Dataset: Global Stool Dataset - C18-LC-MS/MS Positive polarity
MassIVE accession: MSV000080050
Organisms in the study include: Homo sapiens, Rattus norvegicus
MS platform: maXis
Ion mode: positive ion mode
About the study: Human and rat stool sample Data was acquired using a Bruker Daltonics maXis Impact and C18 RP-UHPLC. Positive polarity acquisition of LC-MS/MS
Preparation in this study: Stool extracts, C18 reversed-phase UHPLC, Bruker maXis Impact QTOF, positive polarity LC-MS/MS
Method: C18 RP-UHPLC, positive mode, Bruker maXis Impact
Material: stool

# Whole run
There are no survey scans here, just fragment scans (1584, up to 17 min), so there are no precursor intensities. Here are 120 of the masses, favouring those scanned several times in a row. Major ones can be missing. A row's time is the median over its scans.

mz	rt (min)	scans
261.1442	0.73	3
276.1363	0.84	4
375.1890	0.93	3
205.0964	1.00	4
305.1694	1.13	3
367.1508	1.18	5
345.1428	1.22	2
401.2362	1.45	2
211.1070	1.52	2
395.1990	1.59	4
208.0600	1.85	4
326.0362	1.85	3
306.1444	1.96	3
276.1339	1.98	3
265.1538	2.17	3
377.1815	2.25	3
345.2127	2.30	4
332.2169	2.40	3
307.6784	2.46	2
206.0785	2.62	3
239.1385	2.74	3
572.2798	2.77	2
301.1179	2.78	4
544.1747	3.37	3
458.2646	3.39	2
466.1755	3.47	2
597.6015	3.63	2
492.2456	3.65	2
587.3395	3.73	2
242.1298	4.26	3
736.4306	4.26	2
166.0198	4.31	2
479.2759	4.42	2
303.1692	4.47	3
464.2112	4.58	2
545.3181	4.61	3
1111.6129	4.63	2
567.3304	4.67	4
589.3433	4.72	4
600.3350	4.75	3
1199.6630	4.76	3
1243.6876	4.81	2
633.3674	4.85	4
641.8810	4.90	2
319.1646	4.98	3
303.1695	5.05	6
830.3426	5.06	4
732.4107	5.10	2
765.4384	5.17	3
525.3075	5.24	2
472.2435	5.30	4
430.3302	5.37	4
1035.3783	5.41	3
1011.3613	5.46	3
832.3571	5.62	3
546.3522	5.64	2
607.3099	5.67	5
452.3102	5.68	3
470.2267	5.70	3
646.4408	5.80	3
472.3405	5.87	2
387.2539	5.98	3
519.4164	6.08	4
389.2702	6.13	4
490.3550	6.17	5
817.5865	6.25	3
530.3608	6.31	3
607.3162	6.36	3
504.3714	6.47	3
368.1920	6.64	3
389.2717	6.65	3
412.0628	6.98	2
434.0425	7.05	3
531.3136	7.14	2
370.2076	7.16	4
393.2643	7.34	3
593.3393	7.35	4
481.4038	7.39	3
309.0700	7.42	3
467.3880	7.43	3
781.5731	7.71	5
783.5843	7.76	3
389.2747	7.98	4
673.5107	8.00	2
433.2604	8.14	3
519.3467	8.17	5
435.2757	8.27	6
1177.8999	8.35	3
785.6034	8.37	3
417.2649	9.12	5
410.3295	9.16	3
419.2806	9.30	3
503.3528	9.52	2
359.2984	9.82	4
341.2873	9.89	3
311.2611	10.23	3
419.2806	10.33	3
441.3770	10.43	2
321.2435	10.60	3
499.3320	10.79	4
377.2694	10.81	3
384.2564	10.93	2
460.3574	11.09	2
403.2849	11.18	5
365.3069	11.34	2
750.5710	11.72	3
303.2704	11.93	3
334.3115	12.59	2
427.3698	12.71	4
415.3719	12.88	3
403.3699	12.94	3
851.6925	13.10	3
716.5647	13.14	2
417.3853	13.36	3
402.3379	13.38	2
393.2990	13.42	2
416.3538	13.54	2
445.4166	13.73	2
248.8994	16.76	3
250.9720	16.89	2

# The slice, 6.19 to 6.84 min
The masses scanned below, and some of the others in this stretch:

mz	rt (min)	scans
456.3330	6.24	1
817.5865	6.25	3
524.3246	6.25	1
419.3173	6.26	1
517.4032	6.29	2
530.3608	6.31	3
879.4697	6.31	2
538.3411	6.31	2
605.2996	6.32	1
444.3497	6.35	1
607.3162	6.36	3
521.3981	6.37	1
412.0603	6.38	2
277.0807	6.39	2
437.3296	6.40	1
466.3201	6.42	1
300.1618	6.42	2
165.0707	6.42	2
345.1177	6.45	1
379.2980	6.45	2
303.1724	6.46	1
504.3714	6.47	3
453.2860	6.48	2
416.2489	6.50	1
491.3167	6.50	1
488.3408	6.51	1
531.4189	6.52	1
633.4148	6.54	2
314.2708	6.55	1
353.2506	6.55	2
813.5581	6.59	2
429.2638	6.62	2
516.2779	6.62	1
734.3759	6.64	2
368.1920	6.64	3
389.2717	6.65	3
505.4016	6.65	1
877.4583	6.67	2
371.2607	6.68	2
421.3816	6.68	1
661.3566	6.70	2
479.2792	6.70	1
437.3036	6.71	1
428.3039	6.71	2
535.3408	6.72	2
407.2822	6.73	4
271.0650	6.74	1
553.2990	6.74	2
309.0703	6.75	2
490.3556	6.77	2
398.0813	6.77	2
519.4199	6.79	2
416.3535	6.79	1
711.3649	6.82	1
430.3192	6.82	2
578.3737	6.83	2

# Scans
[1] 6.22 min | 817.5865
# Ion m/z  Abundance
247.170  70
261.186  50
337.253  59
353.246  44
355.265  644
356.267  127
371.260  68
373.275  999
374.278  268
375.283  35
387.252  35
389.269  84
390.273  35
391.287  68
The ion is C48H81O10+.
Assigned peaks:
  391.287 C24H39O4+
  389.269 C24H37O4+
  373.275 C24H37O3+
  371.260 C24H35O3+
  355.265 C24H35O2+
  353.246 C24H33O2+
  337.253 C24H33O+
  261.186 C17H25O2+
  247.170 C16H23O2+

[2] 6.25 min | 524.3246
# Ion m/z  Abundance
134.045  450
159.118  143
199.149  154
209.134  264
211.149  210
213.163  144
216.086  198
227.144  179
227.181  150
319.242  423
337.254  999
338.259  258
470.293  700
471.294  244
C28H45NO8, seen as [M+H]+. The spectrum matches Asp-CA, OC1CCC2(C)C(C1)CC(O)C1C2CC(O)C2(C)C(C(C)CCC(=O)NC(CC(=O)O)C(=O)O)CCC12 (MSI level 2).
Assigned peaks:
  470.293 C28H40NO5+ (3 H2O lost)
  227.181 C17H23+
  227.144 C16H19O+
  216.086 C9H14NO5+ (piece *C(C)CCC(=O)NC(CC(=O)O)C(=O)O)
  213.163 C16H21+
  211.149 C16H19+
  209.134 C16H17+
  199.149 C15H19+
  159.118 C12H15+
  134.045 C4H8NO4+ (piece *NC(CC(=O)O)C(=O)O)

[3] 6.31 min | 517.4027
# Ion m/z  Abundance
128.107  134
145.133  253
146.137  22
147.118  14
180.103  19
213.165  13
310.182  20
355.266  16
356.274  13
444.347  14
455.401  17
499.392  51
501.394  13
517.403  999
The ion is C31H53N2O4+. A better scan would help confirm this.
Assigned peaks:
  517.403 C31H53N2O4+ precursor
  499.392 C31H51N2O3+ (H2O lost)
  455.401 C30H51N2O+ (CH2O3 lost)
  444.347 C28H46NO3+ (C3H7NO lost)
  355.266 C24H35O2+
  213.165 C16H21+
  180.103 C10H14NO2+
  147.118 C11H15+
  145.133 C7H17N2O+
  128.107 C7H14NO+

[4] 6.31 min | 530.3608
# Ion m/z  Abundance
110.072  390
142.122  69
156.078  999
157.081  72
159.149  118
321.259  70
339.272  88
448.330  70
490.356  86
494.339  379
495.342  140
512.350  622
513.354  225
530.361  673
[M+H]+, C30H47N3O5, CC(CCC(=O)NC(Cc1c[nH]cn1)C(=O)O)C1CCC2C3CCC4CC(O)CCC4(C)C3CC(O)C12C, His-DCA [level 2] Alternative with the same formula: His-CDCA (CC(CCC(=O)NC(Cc1c[nH]cn1)C(=O)O)C1CCC2C3C(O)CC4CC(O)CCC4(C)C3CCC12C).
Assigned peaks:
  530.361 C30H48N3O5+ precursor
  512.350 C30H46N3O4+ (H2O lost)
  494.339 C30H44N3O3+ (2 H2O lost)
  339.272 C24H35O+
  321.259 C24H33+
  156.078 C6H10N3O2+
  110.072 C5H8N3+

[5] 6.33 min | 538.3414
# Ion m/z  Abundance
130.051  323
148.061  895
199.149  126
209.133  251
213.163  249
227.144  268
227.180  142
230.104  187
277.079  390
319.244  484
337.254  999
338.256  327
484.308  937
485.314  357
[M+H]+ of Glu-CA (C29H47NO8); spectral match. CC(CCC(=O)NC(CCC(=O)O)C(=O)O)C1CCC2C3C(O)CC4CC(O)CCC4(C)C3CC(O)C12C.
Assigned peaks:
  484.308 C29H42NO5+ (3 H2O lost)
  230.104 C10H16NO5+ (piece *C(C)CCC(=O)NC(CCC(=O)O)C(=O)O)
  227.180 C17H23+
  227.144 C16H19O+
  213.163 C16H21+
  209.133 C16H17+
  199.149 C15H19+
  148.061 C5H10NO4+ (piece *NC(CCC(=O)O)C(=O)O)
  130.051 C5H8NO3+

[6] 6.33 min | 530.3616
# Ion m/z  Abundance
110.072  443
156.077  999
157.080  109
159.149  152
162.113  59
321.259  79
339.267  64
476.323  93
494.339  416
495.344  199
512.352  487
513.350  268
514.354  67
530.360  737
Formula C30H47N3O5, ion [M+H]+. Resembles His-DCA (n1c[nH]cc1CC(NC(=O)CCC(C)C1CCC2C3CCC4CC(O)CCC4(C)C3CC(O)C12C)C(=O)O) but not peak for peak; possibly an isomer. The isomer His-CDCA (CC(CCC(=O)NC(Cc1c[nH]cn1)C(=O)O)C1CCC2C3C(O)CC4CC(O)CCC4(C)C3CCC12C) fits about as well.
Assigned peaks:
  530.360 C30H48N3O5+ precursor
  512.352 C30H46N3O4+ (H2O lost)
  494.339 C30H44N3O3+ (2 H2O lost)
  321.259 C24H33+
  156.077 C6H10N3O2+
  110.072 C5H8N3+

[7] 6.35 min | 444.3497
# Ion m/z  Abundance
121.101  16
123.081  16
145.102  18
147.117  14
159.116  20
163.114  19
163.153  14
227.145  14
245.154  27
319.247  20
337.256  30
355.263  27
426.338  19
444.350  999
Tentative composition C28H46NO3+.
Assigned peaks:
  444.350 C28H46NO3+ precursor
  426.338 C28H44NO2+ (H2O lost)
  355.263 C24H35O2+ (C4H11NO lost)
  245.154 C16H21O2+
  227.145 C16H19O+
  147.117 C11H15+
  145.102 C11H13+
  123.081 C8H11O+
  121.101 C9H13+

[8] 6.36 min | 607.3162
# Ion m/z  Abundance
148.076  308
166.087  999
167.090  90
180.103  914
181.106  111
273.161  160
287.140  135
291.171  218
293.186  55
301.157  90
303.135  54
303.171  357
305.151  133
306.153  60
C33H43N4O7+; most likely C33H42N4O7 as [M+H]+. No structure assigned.
Assigned peaks:
  305.151 C16H21N2O4+
  303.171 C17H23N2O3+
  303.135 C16H19N2O4+
  301.157 C17H21N2O3+
  293.186 C16H25N2O3+
  291.171 C16H23N2O3+
  287.140 C16H19N2O3+
  273.161 C16H21N2O2+
  180.103 C10H14NO2+
  166.087 C9H12NO2+
  148.076 C9H10NO+

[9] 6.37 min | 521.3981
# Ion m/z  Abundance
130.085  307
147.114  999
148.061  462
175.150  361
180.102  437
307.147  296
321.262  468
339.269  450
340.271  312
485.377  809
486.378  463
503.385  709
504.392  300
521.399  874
C30H53N2O5+; most likely C30H52N2O5 as [M+H]+. No structure assigned.
Candidates for C30H52N2O5 [M+H]+, with the chance of each:
  Lys-CDCA, CC(CCC(=O)NC(CCCCN)C(=O)O)C1CCC2C3C(O)CC4CC(O)CCC4(C)C3CCC12C, p=10%
  Lys-DCA, CC(CCC(=O)NC(CCCCN)C(=O)O)C1CCC2C3CCC4CC(O)CCC4(C)C3CC(O)C12C, p=5%
  none of these, p=85%
Assigned peaks:
  521.399 C30H53N2O5+ precursor
  503.385 C30H51N2O4+ (H2O lost)
  485.377 C30H49N2O3+ (2 H2O lost)
  180.102 C10H14NO2+
  175.150 C13H19+
  148.061 C5H10NO4+
  147.114 C6H15N2O2+
  130.085 C6H12NO2+

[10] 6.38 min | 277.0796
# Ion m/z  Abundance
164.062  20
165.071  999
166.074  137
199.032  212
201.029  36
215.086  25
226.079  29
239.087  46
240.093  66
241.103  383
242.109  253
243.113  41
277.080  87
Tentatively (2-Chlorophenyl)diphenylmethanol, OC(c1ccccc1)(c1ccccc1)c1ccccc1Cl or a related isomer (C19H15ClO, [M+H-H2O]+). Likely class: Triphenyl compounds.
Candidates for C19H15ClO [M+H-H2O]+, with the chance of each:
  (2-Chlorophenyl)diphenylmethanol, OC(c1ccccc1)(c1ccccc1)c1ccccc1Cl, p=44%
  none of these, p=56%
Assigned peaks:
  277.080 C19H14Cl+ precursor
  241.103 C19H13+ (HCl lost)
  199.032 C13H8Cl+ (C6H6 lost)
  165.071 C13H9+

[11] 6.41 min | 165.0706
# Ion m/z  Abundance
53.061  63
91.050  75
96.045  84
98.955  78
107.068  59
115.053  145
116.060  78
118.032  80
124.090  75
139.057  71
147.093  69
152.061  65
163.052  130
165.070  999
Tentative composition C13H9+. A better scan would help confirm this.

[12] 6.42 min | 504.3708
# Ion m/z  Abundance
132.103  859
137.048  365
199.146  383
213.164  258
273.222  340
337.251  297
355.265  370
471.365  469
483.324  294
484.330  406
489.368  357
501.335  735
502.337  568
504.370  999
Tentative composition C30H50NO5+.

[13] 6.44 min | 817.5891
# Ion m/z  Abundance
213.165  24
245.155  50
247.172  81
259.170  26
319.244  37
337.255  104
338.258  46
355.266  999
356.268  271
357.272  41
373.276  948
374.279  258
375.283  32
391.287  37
The ion is C48H81O10+.
Assigned peaks:
  373.276 C24H37O3+
  355.266 C24H35O2+
  337.255 C24H33O+
  247.172 C16H23O2+
  245.155 C16H21O2+

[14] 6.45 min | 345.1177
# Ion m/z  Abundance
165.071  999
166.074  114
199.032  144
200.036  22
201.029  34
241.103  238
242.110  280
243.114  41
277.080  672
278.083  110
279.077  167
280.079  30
Likely clotrimazole, Clc1ccccc1C(c1ccccc1)(c1ccccc1)n1ccnc1 (C22H17ClN2, [M+H]+). Likely class: Triphenyl compounds.
Candidates for C22H17ClN2 [M+H]+, with the chance of each:
  clotrimazole, Clc1ccccc1C(c1ccccc1)(c1ccccc1)n1ccnc1, p=85%
  TRA, Clc1ccccc1C(c1ccccc1)(c1ccccc1)n1cccn1, p=9%
  none of these, p=6%
Assigned peaks:
  277.080 C19H14Cl+ (piece *C(c1ccccc1)(c1ccccc1)c1ccccc1Cl)
  241.103 C19H13+
  199.032 C13H8Cl+
  165.071 C13H9+

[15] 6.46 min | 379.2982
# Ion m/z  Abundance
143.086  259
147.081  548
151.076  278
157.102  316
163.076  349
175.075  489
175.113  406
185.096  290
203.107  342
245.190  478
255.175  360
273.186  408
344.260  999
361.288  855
Tentative composition C22H39N2O3+.
Assigned peaks:
  361.288 C22H37N2O2+ (H2O lost)
  344.260 C22H34NO2+ (H2O + NH3 lost)
  245.190 C17H25O+
  203.107 C13H15O2+
  185.096 C13H13O+
  175.113 C12H15O+
  175.075 C11H11O2+
  163.076 C10H11O2+
  157.102 C12H13+
  151.076 C9H11O2+
  147.081 C10H11O+
  143.086 C11H11+

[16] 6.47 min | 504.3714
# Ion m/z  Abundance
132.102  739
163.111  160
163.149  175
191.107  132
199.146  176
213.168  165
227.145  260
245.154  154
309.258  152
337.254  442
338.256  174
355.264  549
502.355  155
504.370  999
C30H50NO5+; most likely C30H49NO5 as [M+H]+. No structure assigned.
Candidates for C30H49NO5 [M+H]+, with the chance of each:
  CC(C)CC(NC(=O)CCC(C)C1CCC2C3CCC4CC(O)CCC4(C)C3CC(=O)C12C)C(=O)O (in silico), p=10%
  CCC(C)C(NC(=O)CCC(C)C1CCC2C3CCC4CC(O)CCC4(C)C3CC(=O)C12C)C(=O)O (in silico), p=9%
  none of these, p=81%
Assigned peaks:
  504.370 C30H50NO5+ precursor
  355.264 C24H35O2+
  309.258 C23H33+
  245.154 C16H21O2+
  227.145 C16H19O+
  191.107 C12H15O2+
  163.149 C12H19+
  163.111 C11H15O+
  132.102 C6H14NO2+

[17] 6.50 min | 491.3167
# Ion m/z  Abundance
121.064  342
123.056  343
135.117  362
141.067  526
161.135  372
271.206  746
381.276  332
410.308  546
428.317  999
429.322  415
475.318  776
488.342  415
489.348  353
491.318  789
Formula candidates: C27H43N2O6+ 0.23.

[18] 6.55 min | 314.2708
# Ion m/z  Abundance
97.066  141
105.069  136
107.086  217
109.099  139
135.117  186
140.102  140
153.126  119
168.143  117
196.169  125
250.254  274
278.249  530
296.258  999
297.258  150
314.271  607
The ion is C18H36NO3+.
Assigned peaks:
  314.271 C18H36NO3+ precursor
  296.258 C18H34NO2+ (H2O lost)
  278.249 C18H32NO+ (2 H2O lost)
  250.254 C17H32N+ (CH2O2 + H2O lost)
  196.169 C12H22NO+
  135.117 C10H15+
  107.086 C8H11+
  105.069 C8H9+
  97.066 C6H9O+

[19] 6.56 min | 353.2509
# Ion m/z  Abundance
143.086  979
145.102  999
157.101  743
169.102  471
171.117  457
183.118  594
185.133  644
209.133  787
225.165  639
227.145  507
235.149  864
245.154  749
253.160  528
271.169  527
The ion is C24H33O2+.
Assigned peaks:
  271.169 C18H23O2+ (C6H10 lost)
  253.160 C18H21O+
  245.154 C16H21O2+
  235.149 C18H19+
  227.145 C16H19O+
  225.165 C17H21+
  209.133 C16H17+
  185.133 C14H17+
  183.118 C14H15+
  171.117 C13H15+
  169.102 C13H13+
  157.101 C12H13+
  145.102 C11H13+
  143.086 C11H11+

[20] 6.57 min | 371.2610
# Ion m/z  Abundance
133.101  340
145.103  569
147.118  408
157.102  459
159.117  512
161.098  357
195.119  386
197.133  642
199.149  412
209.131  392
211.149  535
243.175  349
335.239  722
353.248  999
Tentative composition C24H35O3+. Possibly formed in the source.
Assigned peaks:
  353.248 C24H33O2+ (H2O lost)
  335.239 C24H31O+ (2 H2O lost)
  243.175 C17H23O+
  211.149 C16H19+
  199.149 C15H19+
  197.133 C15H17+
  195.119 C15H15+
  161.098 C11H13O+
  159.117 C12H15+
  157.102 C12H13+
  147.118 C11H15+
  145.103 C11H13+
  133.101 C10H13+

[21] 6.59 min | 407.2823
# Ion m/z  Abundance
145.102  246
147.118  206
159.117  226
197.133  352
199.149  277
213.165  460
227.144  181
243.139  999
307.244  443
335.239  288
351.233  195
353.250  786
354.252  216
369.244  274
Level 3: C24H38O5 | [M+H]+ | 3-alpha-7-beta-12-keto or isomer | CC(CCC(=O)O)C1CCC2C3C(O)CC4CC(O)CCC4(C)C3CC(=O)C12C.
Assigned peaks:
  353.250 C24H33O2+ (3 H2O lost)
  335.239 C24H31O+
  307.244 C23H31+
  213.165 C16H21+
  199.149 C15H19+
  197.133 C15H17+
  159.117 C12H15+
  147.118 C11H15+
  145.102 C11H13+

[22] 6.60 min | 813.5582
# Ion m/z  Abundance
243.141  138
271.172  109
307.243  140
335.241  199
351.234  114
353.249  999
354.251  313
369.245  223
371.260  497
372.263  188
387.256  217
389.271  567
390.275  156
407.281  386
The ion is C48H77O10+.
Assigned peaks:
  407.281 C24H39O5+
  389.271 C24H37O4+
  387.256 C24H35O4+
  371.260 C24H35O3+
  369.245 C24H33O3+
  353.249 C24H33O2+
  351.234 C24H31O2+
  335.241 C24H31O+
  307.243 C23H31+
  271.172 C18H23O2+
  243.141 C16H19O2+

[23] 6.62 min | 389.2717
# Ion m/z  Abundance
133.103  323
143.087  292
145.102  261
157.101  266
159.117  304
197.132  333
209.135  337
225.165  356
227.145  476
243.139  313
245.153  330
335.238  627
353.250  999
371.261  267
The ion is C24H37O4+. Likely class: Steroids and steroid derivatives.
Assigned peaks:
  371.261 C24H35O3+ (H2O lost)
  353.250 C24H33O2+ (2 H2O lost)
  335.238 C24H31O+ (3 H2O lost)
  245.153 C16H21O2+
  243.139 C16H19O2+
  227.145 C16H19O+
  225.165 C17H21+
  209.135 C16H17+
  197.132 C15H17+
  159.117 C12H15+
  157.101 C12H13+
  145.102 C11H13+
  143.087 C11H11+
  133.103 C10H13+

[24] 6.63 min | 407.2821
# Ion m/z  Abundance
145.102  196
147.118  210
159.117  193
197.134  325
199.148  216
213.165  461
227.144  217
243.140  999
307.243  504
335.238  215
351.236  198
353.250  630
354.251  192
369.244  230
Tentative: 3-alpha-7-beta-12-keto (C24H38O5, [M+H]+), CC(CCC(=O)O)C1CCC2C3C(O)CC4CC(O)CCC4(C)C3CC(=O)C12C, or a close isomer.
Assigned peaks:
  353.250 C24H33O2+ (3 H2O lost)
  335.238 C24H31O+
  307.243 C23H31+
  213.165 C16H21+
  199.148 C15H19+
  197.134 C15H17+
  159.117 C12H15+
  147.118 C11H15+
  145.102 C11H13+

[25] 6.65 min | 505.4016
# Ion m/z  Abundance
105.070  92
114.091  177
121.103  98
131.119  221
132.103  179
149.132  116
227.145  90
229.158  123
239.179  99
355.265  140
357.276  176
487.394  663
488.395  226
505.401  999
Tentative composition C30H53N2O4+.
Assigned peaks:
  505.401 C30H53N2O4+ precursor
  487.394 C30H51N2O3+ (H2O lost)
  357.276 C19H37N2O4+
  239.179 C18H23+
  229.158 C16H21O+
  227.145 C16H19O+
  149.132 C11H17+
  132.103 C6H14NO2+
  131.119 C6H15N2O+
  114.091 C6H12NO+
  105.070 C8H9+

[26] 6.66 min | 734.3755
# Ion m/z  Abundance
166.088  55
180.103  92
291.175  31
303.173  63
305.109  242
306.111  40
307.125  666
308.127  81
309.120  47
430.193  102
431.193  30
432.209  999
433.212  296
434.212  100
Formula candidates: C45H52NO8+ 0.14.

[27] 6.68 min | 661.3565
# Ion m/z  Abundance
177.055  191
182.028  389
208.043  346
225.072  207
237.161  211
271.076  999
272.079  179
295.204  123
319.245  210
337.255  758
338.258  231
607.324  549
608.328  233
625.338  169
C35H53N2O8S+; most likely C35H52N2O8S as [M+H]+. No structure assigned. Likely class: Steroids and steroid derivatives.
Candidates for C35H52N2O8S [M+H]+, with the chance of each:
  CC(=O)Nc1ccc(O)c(SCC(NC(=O)CCC(C)C2CCC3C4C(O)CC5CC(O)CCC5(C)C4CC(O)C23C)C(=O)O)c1 (in silico), p=22%
  none of these, p=78%
Assigned peaks:
  625.338 C35H49N2O6S+ (2 H2O lost)
  607.324 C35H47N2O5S+ (3 H2O lost)
  237.161 C13H21N2O2+
  208.043 C10H10NO2S+
  182.028 C8H8NO2S+
  177.055 C10H9O3+

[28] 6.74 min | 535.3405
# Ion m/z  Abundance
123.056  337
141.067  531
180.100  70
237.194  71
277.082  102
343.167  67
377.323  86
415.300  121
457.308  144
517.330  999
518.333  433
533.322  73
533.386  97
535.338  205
Precursor loses H2O to 517.330. Formula candidates: C29H47N2O7+ 0.85. If C29H47N2O7+: assigned product ions: 517.330 C29H45N2O6+, 457.308 C27H41N2O4+, 415.300 C25H39N2O3+, 377.323 C28H41+, 277.082 C13H13N2O5+, 141.067 C6H9N2O2+, 123.056 C6H7N2O+.

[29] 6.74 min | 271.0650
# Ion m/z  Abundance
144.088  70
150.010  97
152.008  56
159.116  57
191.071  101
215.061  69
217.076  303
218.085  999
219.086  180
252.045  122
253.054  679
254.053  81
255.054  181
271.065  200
C15H12ClN2O+; most likely C15H11ClN2O as [M+H]+. No structure assigned.
Assigned peaks:
  271.065 C15H12ClN2O+ precursor
  253.054 C15H10ClN2+ (H2O lost)
  217.076 C15H9N2+
  150.010 C8H5ClN+

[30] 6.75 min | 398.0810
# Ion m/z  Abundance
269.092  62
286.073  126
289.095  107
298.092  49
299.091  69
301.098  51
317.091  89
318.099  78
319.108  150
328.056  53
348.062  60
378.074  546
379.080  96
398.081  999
The ion is C17H15F3N3O3S+. Likely class: Azoles.
Assigned peaks:
  398.081 C17H15F3N3O3S+ precursor
  378.074 C17H14F2N3O3S+ (HF lost)
  319.108 C17H14F3N2O+ (HNO2S lost)
  299.091 C15H14F3O3+ (C2HN3S lost)
  289.095 C16H12F3N2+

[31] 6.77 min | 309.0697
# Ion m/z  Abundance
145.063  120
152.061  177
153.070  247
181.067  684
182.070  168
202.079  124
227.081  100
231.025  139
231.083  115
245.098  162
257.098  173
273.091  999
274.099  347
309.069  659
Tentative composition C19H14ClO2+.
Assigned peaks:
  309.069 C19H14ClO2+ precursor
  273.091 C19H13O2+ (HCl lost)
  257.098 C19H13O+ (HClO lost)
  245.098 C18H13O+ (CHClO lost)
  231.083 C17H11O+ (C2H3ClO lost)
  181.067 C13H9O+
  153.070 C12H9+

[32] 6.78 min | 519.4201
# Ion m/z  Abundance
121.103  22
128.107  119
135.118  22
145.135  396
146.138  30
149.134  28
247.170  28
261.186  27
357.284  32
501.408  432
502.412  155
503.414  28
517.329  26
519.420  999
Level 3: C31H54N2O4 | [M+H]+ | C(CC(=O)O)C(C)C1CCC2C3C(O)CC4CC(NCCCCCNC(C)=O)CCC4(C)C3CCC12C or isomer.
Assigned peaks:
  519.420 C31H55N2O4+ precursor
  501.408 C31H53N2O3+ (H2O lost)
  357.284 C24H37O2+
  261.186 C17H25O2+
  247.170 C16H23O2+
  149.134 C11H17+
  145.135 C7H17N2O+
  135.118 C10H15+
  128.107 C7H14NO+
  121.103 C9H13+

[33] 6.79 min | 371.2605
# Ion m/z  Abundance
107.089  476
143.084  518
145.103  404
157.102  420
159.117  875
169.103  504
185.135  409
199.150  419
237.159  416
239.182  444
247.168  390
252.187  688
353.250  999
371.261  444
Comes out with scan 21, and together they fit one molecule, C24H38O5, as [M+H]+ there and [M+H-2H2O]+ here. The ion is then C24H35O3+.
Assigned peaks:
  371.261 C24H35O3+ precursor
  353.250 C24H33O2+ (H2O lost)
  247.168 C16H23O2+
  239.182 C18H23+
  199.150 C15H19+
  169.103 C13H13+
  159.117 C12H15+
  157.102 C12H13+
  145.103 C11H13+

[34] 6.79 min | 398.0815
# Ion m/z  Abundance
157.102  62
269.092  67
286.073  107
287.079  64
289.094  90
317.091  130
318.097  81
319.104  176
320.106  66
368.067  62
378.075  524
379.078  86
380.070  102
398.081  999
Likely hydroxycelecoxib, NS(=O)(=O)c1ccc(-n2nc(C(F)(F)F)cc2-c2ccc(CO)cc2)cc1 (C17H14F3N3O3S, [M+H]+).
Candidates for C17H14F3N3O3S [M+H]+, with the chance of each:
  hydroxycelecoxib, NS(=O)(=O)c1ccc(-n2nc(C(F)(F)F)cc2-c2ccc(CO)cc2)cc1, p=72%
  none of these, p=28%
Assigned peaks:
  398.081 C17H15F3N3O3S+ precursor
  380.070 C17H13F3N3O2S+ (H2O lost)
  378.075 C17H14F2N3O3S+ (HF lost)
  368.067 C16H13F3N3O2S+ (CH2O lost)
  319.104 C17H14F3N2O+ (piece *c1ccc(-n2nc(C(F)(F)F)cc2-c2ccc(CO)cc2)cc1)
  318.097 C17H14F2NO3+ (HFN2S lost)
  289.094 C16H12F3N2+
  287.079 C16H10F3N2+

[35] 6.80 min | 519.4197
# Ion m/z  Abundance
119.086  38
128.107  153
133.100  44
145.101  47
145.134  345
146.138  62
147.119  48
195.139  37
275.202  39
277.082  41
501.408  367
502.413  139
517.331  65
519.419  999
[M+H]+ of C31H54N2O4; best candidate, uncertain: CC(=O)NCCCCCNC1CCC2(C)C(C1)CC(O)C1C2CCC2(C)C(C(C)CCC(=O)O)CCC12.
Candidates for C31H54N2O4 [M+H]+, with the chance of each:
  CC(=O)NCCCCCNC1CCC2(C)C(C1)CC(O)C1C2CCC2(C)C(C(C)CCC(=O)O)CCC12, p=55%
  CCC(=O)NCCCCNC1CCC2(C)C(C1)CC(O)C1C2CCC2(C)C(C(C)CCC(=O)O)CCC12 (in silico), p=3%
  CC(=O)NCCCCCNC1CC2CC(O)CCC2(C)C2CCC3(C)C(C(C)CCC(=O)O)CCC3C12 (in silico), p=3%
  none of these, p=39%
Assigned peaks:
  519.419 C31H55N2O4+ precursor
  501.408 C31H53N2O3+ (H2O lost)
  275.202 C18H27O2+
  195.139 C12H19O2+
  145.134 C7H17N2O+
  145.101 C11H13+
  128.107 C7H14NO+
  119.086 C9H11+

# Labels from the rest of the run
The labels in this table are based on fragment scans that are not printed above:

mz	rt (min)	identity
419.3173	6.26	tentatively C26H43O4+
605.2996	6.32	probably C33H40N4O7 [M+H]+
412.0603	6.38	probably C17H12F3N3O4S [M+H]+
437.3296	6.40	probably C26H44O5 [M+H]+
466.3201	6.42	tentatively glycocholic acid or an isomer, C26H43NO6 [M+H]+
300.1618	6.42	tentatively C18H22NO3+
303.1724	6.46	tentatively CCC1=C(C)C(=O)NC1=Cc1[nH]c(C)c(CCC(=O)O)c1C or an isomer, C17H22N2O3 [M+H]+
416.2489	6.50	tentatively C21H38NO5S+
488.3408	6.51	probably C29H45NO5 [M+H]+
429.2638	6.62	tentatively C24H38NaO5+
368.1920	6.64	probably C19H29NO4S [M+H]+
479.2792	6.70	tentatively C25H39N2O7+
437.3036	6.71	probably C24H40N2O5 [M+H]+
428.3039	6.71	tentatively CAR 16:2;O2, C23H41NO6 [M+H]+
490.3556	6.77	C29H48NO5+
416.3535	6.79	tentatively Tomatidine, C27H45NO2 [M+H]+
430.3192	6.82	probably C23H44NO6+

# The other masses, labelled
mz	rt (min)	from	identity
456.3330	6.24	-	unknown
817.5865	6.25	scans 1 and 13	C48H81O10+
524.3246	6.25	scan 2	putatively Asp-CA, C28H45NO8 [M+H]+
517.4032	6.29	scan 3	probably C31H53N2O4+
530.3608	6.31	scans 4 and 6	putatively His-DCA or an isomer, C30H47N3O5 [M+H]+
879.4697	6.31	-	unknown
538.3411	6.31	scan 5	putatively Glu-CA, C29H47NO8 [M+H]+
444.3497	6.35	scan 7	tentatively C28H46NO3+
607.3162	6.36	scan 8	probably C33H42N4O7 [M+H]+
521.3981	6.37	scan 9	probably C30H52N2O5 [M+H]+
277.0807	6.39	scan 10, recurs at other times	tentatively (2-Chlorophenyl)diphenylmethanol or an isomer, C19H15ClO [M+H-H2O]+ (perhaps background, or a peak's tail)
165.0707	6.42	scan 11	tentatively C13H9+
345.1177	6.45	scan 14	likely clotrimazole, C22H17ClN2 [M+H]+
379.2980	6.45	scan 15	tentatively C22H39N2O3+
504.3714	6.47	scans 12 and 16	probably C30H49NO5 [M+H]+
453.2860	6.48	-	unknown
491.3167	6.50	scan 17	unknown
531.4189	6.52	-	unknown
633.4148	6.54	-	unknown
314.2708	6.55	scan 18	C18H36NO3+
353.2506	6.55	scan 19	C24H33O2+
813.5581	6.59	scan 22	C48H77O10+
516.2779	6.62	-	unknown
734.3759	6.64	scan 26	unknown
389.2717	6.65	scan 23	C24H37O4+
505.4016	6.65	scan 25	tentatively C30H53N2O4+
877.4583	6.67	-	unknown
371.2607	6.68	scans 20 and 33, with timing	probably [M+H-2H2O]+ of the molecule that gives 407.2822 (tentatively 3-alpha-7-beta-12-keto or an isomer)
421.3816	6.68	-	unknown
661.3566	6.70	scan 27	probably C35H52N2O8S [M+H]+
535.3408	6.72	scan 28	unknown
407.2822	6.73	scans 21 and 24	tentatively 3-alpha-7-beta-12-keto or an isomer, C24H38O5 [M+H]+
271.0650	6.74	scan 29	probably C15H11ClN2O [M+H]+
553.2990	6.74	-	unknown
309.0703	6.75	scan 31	tentatively C19H14ClO2+
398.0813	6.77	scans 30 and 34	likely hydroxycelecoxib, C17H14F3N3O3S [M+H]+
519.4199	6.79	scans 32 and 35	tentatively CC(=O)NCCCCCNC1CCC2(C)C(C1)CC(O)C1C2CCC2(C)C(C(C)CCC(=O)O)CCC12 or an isomer, C31H54N2O4 [M+H]+
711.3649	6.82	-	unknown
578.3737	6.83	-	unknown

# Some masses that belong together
- At 6.73 min, 2 masses probably come from one molecule, tentatively 3-alpha-7-beta-12-keto or an isomer (C24H38O5): 407.2822 [M+H]+ and 371.2607 [M+H-2H2O]+.